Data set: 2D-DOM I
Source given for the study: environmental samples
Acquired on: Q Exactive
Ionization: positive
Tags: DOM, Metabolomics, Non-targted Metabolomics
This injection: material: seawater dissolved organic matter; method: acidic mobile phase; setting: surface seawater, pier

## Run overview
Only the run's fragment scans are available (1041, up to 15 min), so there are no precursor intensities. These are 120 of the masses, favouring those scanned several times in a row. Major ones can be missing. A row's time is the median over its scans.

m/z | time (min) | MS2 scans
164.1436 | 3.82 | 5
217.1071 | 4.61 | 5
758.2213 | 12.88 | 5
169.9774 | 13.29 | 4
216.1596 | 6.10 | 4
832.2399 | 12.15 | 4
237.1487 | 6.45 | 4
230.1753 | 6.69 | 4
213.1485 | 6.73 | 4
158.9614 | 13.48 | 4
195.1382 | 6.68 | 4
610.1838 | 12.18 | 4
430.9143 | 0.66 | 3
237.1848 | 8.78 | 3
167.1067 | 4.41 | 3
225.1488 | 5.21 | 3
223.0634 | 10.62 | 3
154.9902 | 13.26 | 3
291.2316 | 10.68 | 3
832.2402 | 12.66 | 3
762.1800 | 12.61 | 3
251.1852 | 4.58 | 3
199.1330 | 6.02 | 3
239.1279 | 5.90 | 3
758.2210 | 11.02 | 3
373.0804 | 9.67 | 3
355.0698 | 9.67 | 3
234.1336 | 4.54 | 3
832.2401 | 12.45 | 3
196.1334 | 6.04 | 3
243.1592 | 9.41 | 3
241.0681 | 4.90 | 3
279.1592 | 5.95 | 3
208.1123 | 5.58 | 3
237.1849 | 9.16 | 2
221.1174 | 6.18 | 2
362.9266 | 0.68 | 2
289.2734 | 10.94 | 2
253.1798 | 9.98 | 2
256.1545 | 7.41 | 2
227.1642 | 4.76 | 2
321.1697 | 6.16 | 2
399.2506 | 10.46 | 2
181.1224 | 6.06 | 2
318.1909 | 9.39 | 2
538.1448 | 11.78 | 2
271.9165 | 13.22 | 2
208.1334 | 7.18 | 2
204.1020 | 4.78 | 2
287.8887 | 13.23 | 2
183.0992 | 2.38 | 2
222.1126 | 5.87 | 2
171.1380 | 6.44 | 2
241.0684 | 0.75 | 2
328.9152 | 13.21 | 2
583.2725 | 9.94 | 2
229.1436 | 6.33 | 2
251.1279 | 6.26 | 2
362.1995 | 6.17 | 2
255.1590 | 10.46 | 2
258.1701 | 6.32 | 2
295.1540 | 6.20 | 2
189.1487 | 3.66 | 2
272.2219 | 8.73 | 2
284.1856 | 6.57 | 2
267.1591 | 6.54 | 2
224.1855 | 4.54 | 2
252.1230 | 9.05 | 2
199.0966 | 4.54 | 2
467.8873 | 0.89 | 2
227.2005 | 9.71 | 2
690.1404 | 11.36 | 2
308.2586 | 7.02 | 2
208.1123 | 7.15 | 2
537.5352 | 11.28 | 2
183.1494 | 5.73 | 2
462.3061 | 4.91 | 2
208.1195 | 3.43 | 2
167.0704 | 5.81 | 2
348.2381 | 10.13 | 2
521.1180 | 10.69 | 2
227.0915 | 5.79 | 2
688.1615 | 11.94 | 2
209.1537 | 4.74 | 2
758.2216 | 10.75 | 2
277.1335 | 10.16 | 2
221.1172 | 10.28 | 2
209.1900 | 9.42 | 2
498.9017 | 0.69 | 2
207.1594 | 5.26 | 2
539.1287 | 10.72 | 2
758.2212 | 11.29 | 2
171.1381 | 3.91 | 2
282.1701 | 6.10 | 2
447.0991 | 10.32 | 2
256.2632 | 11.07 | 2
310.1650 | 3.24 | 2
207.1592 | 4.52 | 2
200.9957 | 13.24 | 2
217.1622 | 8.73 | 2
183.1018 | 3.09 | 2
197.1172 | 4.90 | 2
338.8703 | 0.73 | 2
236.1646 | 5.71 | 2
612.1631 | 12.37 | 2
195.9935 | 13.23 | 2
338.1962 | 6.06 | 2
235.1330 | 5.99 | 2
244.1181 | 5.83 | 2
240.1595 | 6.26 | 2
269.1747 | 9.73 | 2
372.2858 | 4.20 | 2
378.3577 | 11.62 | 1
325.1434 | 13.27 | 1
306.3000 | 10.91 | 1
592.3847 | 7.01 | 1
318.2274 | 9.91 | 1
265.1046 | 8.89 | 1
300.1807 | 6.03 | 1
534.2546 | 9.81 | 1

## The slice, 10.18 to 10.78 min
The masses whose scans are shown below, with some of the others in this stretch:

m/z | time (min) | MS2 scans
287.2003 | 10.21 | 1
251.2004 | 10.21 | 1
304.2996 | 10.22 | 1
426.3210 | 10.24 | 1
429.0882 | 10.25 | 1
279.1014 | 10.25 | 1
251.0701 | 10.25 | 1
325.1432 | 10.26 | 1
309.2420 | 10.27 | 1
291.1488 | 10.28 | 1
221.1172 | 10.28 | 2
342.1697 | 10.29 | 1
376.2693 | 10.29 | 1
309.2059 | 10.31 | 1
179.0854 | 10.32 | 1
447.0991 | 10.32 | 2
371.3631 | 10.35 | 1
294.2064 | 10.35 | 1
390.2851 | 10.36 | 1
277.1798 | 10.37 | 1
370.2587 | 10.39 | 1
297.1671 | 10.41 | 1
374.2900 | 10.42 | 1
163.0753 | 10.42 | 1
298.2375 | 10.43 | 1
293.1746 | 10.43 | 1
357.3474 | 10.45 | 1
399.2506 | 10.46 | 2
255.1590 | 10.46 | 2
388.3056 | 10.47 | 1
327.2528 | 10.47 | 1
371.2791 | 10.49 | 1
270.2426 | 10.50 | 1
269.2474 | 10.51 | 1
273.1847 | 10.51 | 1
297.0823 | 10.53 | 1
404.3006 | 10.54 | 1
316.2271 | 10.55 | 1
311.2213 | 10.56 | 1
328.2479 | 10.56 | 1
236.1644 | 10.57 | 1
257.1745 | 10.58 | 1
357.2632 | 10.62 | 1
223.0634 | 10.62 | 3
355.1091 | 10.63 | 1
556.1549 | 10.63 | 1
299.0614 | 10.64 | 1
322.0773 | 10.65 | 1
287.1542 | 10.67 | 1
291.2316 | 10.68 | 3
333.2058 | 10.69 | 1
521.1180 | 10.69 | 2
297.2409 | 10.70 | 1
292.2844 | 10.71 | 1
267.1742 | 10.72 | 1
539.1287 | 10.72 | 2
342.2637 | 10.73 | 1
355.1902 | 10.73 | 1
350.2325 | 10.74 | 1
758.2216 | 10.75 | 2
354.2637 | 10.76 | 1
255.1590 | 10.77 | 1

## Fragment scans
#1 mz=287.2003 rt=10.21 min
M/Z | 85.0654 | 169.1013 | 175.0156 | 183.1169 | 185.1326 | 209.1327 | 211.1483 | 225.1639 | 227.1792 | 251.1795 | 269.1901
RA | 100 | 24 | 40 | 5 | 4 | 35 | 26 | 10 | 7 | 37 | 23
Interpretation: C19H27O2+; most likely C19H26O2 as [M+H]+. No structure assigned.
Chance of each structure for C19H26O2 [M+H]+: 0.07 CC12CCC3C(=CC=C4CC(O)CCC43C)C1CCC2=O | 0.04 19-Nor-4-hydroxyabieta-8,11,13-trien-7-one, CC(C)c1ccc2c(c1)C(=O)CC1C(C)(O)CCCC21C | 0.89 something else

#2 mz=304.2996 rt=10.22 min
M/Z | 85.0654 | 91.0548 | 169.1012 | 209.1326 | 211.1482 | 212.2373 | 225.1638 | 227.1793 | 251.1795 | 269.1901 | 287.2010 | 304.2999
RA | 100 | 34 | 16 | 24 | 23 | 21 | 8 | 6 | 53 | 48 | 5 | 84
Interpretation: [M]+ of C21H38N: Benzododecinium, CCCCCCCCCCCC[N+](C)(C)Cc1ccccc1, or an isomer much like it. Much of the strong signal is not assigned to this ion.

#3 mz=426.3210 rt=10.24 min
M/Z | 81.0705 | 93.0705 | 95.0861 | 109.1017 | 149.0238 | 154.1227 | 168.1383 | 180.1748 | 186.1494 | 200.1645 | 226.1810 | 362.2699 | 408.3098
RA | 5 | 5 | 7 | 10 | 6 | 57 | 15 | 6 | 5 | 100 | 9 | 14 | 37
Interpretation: C24H44NO5+; most likely C24H43NO5 as [M+H]+. No structure assigned.

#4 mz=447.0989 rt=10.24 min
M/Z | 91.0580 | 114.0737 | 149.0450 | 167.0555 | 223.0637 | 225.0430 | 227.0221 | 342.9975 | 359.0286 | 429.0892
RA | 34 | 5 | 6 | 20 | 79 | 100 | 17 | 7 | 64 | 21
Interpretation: Reads as siloxane background ion.

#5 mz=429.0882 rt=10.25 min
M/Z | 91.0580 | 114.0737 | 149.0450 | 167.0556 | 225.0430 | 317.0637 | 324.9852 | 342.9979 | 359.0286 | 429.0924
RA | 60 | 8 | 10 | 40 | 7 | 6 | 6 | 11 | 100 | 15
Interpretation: Reads as siloxane background ion.

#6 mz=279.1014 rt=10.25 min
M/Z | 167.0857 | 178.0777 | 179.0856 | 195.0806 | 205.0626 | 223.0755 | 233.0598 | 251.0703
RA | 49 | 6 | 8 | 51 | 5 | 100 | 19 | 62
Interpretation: Composition C18H15O3+; not identified further.

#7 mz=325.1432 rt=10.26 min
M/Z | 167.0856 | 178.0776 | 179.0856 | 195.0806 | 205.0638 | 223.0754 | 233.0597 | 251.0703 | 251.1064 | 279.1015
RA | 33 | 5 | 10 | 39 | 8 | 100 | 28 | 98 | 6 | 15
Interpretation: Composition C20H21O4+; not identified further.

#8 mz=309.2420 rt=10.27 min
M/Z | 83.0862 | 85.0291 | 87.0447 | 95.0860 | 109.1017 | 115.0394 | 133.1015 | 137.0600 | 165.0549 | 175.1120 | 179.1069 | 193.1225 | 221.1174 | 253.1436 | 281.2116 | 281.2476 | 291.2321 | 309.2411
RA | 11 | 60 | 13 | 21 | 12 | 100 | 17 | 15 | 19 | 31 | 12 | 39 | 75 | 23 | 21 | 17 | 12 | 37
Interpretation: Best ion formula, uncertain: C19H33O3+.

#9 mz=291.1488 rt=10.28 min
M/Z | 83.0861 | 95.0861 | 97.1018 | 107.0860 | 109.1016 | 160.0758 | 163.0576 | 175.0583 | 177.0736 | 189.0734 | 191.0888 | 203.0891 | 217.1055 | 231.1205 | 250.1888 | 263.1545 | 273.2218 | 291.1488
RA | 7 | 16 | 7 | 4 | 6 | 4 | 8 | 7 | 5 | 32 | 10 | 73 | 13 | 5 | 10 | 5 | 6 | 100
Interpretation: Small ions: 109.1016 C8H13+, 107.0860 C8H11+, 97.1018 C7H13+, 95.0861 C7H11+, 83.0861 C6H11+.

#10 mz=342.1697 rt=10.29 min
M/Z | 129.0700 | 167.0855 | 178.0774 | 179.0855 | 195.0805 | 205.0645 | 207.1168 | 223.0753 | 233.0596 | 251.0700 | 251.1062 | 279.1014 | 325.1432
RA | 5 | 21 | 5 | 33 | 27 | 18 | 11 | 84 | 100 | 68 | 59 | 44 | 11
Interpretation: C20H24NO4+; most likely C20H20O4 as [M+NH4]+. No structure assigned.

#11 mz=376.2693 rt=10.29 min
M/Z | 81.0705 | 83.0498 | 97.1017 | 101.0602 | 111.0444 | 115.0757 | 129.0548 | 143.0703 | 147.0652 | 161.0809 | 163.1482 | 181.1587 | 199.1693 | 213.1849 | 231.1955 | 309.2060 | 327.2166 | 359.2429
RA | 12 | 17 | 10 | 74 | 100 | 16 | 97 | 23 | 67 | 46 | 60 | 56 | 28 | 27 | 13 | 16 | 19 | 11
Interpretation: C19H38NO6+; most likely C19H34O6 as [M+NH4]+. No structure assigned. Class: Fatty Acyls.

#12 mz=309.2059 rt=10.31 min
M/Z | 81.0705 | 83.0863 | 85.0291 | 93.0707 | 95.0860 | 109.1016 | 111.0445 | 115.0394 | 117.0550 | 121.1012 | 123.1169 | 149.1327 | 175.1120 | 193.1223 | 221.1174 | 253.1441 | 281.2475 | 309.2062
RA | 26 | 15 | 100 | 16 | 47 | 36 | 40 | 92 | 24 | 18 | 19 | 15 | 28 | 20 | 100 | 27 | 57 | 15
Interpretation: C18H29O4+; most likely C18H28O4 as [M+H]+. No structure assigned.

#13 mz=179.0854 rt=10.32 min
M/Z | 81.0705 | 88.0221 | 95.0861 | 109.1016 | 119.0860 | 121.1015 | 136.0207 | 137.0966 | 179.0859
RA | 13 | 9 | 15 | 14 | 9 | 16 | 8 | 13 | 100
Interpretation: Composition C14H11+; not identified further. This scan alone may not settle the call.

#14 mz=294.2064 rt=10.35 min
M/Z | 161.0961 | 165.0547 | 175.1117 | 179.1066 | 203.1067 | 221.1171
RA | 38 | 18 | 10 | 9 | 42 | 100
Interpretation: Composition C17H28NO3+; not identified further. Class: Benzene and substituted derivatives.

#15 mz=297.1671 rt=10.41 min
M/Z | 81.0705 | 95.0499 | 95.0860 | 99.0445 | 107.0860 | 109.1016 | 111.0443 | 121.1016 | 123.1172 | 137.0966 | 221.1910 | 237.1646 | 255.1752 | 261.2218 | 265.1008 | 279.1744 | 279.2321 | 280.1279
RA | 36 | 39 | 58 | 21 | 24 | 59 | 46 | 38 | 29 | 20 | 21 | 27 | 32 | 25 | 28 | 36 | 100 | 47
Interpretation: C14H26NaO5+; most likely C14H26O5 as [M+Na]+. No structure assigned. Another ion of the same compound would help confirm this.

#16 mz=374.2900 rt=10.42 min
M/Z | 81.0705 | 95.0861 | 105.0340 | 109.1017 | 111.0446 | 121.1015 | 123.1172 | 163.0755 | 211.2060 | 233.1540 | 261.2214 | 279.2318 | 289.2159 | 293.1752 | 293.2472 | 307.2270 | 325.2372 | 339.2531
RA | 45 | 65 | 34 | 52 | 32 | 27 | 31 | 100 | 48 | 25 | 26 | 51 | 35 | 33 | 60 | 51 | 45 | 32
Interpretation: C20H40NO5+; most likely C20H36O5 as [M+NH4]+. No structure assigned.
Chance of each structure for C20H36O5 [M+NH4]+: 0.08 CCCCCCCCCCCCCC(=O)OC(=O)CCCCC(=O)O (in silico) | 0.92 something else

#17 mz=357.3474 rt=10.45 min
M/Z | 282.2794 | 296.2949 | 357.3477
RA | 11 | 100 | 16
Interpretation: [M+H]+ of C21H44N2O2; a weak lead is 3-(hexadecanoylamino)-N,N-dimethylpropan-1-amine oxide, CCCCCCCCCCCCCCCC(=O)NCCC[N+](C)(C)[O-] or something close to it. Class: Fatty Acyls.

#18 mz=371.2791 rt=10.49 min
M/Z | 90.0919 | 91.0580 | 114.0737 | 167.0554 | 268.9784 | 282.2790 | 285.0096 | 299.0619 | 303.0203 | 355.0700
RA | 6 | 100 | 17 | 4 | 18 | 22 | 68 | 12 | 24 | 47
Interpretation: Reads as siloxane background ion.

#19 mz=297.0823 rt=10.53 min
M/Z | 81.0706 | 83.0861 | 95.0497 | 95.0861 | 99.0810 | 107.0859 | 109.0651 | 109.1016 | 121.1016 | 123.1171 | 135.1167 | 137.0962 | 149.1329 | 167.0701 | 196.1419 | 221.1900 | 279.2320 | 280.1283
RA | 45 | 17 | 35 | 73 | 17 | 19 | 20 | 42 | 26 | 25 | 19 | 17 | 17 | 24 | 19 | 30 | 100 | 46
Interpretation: Small ions: 95.0861 C7H11+, 95.0497 C6H7O+, 83.0861 C6H11+, 81.0706 C6H9+.

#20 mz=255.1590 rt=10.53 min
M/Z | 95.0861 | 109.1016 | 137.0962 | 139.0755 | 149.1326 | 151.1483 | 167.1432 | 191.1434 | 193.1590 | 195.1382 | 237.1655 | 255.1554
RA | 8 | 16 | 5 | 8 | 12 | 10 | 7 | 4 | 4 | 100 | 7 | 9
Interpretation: C14H23O4+; most likely C14H22O4 as [M+H]+. No structure assigned.

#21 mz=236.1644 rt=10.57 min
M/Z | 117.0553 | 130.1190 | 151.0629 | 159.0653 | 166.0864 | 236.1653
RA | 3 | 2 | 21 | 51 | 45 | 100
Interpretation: Best ion formula, uncertain: C14H22NO2+. The call may need more than this one scan.
Chance of each structure for C14H21NO2 [M+H]+: 0.49 Padimate A, CCCCCOC(=O)c1ccc(N(C)C)cc1 | 0.51 something else

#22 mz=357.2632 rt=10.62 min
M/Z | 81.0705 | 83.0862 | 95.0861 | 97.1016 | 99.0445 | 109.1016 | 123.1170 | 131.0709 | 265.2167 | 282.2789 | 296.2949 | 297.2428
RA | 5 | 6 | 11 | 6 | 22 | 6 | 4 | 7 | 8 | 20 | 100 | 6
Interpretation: Best ion formula, uncertain: C20H37O5+. Another ion of the same compound would help confirm this.

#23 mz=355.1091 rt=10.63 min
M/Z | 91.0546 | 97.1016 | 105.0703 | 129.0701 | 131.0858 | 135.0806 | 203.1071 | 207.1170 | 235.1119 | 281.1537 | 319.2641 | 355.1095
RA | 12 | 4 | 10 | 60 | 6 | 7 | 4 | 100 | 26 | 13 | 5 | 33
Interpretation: Candidate ion formulas, none certain: C20H20O4P+ 0.82. Top candidate: [M+H]+ of C20H19O4P. Small ions: 135.0806 C9H11O+, 131.0858 C10H11+, 129.0701 C10H9+, 105.0703 C8H9+, 91.0546 C7H7+.

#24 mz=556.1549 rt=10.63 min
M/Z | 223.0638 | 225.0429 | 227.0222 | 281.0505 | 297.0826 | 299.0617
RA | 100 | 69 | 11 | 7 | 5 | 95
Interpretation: Reads as siloxane background ion.

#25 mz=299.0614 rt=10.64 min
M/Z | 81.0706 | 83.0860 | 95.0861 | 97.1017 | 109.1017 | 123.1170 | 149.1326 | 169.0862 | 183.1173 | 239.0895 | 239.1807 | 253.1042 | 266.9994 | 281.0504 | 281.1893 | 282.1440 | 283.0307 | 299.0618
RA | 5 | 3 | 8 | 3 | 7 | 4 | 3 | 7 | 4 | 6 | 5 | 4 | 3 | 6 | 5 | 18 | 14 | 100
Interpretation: Losses from the precursor: H2O to 281.0504. Small ions: 97.1017 C7H13+, 95.0861 C7H11+, 83.0860 C6H11+, 81.0706 C6H9+.

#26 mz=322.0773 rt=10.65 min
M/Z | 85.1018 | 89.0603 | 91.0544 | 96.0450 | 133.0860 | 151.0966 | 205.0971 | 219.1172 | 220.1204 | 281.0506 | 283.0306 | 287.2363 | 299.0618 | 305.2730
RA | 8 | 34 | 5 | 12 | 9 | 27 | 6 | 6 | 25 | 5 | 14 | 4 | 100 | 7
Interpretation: Reads as siloxane background ion.

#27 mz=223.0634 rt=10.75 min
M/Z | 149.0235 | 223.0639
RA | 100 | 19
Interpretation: Reads as calcium adduct ion (CaC10H15O3+).

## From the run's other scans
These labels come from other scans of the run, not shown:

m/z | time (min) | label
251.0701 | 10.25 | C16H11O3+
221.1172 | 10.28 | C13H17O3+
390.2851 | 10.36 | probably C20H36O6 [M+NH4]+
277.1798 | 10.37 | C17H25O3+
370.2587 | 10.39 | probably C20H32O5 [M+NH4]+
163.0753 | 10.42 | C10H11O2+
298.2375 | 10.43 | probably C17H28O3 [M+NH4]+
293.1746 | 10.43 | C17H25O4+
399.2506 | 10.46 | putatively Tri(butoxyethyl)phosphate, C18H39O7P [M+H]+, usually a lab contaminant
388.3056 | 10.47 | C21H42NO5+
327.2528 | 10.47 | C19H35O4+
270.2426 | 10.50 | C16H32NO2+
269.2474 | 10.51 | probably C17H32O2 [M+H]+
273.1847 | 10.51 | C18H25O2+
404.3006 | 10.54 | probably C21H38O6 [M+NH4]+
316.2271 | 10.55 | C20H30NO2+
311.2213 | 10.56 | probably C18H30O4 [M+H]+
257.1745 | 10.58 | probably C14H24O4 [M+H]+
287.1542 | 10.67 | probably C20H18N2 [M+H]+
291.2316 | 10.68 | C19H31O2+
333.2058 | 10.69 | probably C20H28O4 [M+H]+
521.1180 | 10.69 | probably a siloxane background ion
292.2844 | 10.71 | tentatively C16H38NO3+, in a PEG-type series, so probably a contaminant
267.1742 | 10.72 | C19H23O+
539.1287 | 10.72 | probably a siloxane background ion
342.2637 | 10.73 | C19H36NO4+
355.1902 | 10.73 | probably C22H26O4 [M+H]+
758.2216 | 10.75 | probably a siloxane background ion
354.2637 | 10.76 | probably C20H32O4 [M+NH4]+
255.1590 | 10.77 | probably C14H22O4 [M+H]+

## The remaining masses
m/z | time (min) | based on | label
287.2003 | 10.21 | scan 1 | probably C19H26O2 [M+H]+
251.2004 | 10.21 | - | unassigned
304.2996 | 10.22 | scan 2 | likely Benzododecinium or an isomer, C21H38N [M]+ (the spectrum may be mixed), usually a lab contaminant
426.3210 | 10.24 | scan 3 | probably C24H43NO5 [M+H]+
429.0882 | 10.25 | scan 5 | probably a siloxane background ion
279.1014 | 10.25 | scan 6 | C18H15O3+
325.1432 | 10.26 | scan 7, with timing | probably [M+H]+ of the molecule that gives 342.1697 (C20H20O4)
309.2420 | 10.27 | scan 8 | tentatively C19H33O3+
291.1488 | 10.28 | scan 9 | unassigned
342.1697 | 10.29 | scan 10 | probably C20H20O4 [M+NH4]+
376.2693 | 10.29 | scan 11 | probably C19H34O6 [M+NH4]+
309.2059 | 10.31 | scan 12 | probably C18H28O4 [M+H]+
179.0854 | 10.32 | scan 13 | probably C14H11+
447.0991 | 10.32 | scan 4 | probably a siloxane background ion
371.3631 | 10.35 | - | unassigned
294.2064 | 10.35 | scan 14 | C17H28NO3+
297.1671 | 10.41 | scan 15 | probably C14H26O5 [M+Na]+
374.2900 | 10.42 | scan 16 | probably C20H36O5 [M+NH4]+
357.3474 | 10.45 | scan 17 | tentatively 3-(hexadecanoylamino)-N,N-dimethylpropan-1-amine oxide or an isomer, C21H44N2O2 [M+H]+, usually a lab contaminant
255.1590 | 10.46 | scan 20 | probably C14H22O4 [M+H]+
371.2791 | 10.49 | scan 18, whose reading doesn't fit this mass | unassigned
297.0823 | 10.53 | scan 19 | unassigned
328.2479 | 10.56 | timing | probably [M+NH4]+ of the molecule that gives 311.2213 (C18H30O4)
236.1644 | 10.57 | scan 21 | tentatively C14H22NO2+
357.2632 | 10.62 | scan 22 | tentatively C20H37O5+
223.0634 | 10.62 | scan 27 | probably a calcium adduct ion
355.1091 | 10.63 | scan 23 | unassigned
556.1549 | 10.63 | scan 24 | probably a siloxane background ion
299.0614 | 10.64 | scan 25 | unassigned
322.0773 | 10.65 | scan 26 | probably a siloxane background ion
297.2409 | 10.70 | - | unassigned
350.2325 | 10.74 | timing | probably [M+NH4]+ of the molecule that gives 333.2058 (C20H28O4)

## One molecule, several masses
- At 10.29 min, 2 masses probably come from one molecule, C20H20O4: 342.1697 [M+NH4]+ and 325.1432 [M+H]+.
- At 10.56 min, 2 masses probably come from one molecule, C18H30O4: 311.2213 [M+H]+ and 328.2479 [M+NH4]+.
- At 10.69 min, 2 masses probably come from one molecule, C20H28O4: 333.2058 [M+H]+ and 350.2325 [M+NH4]+.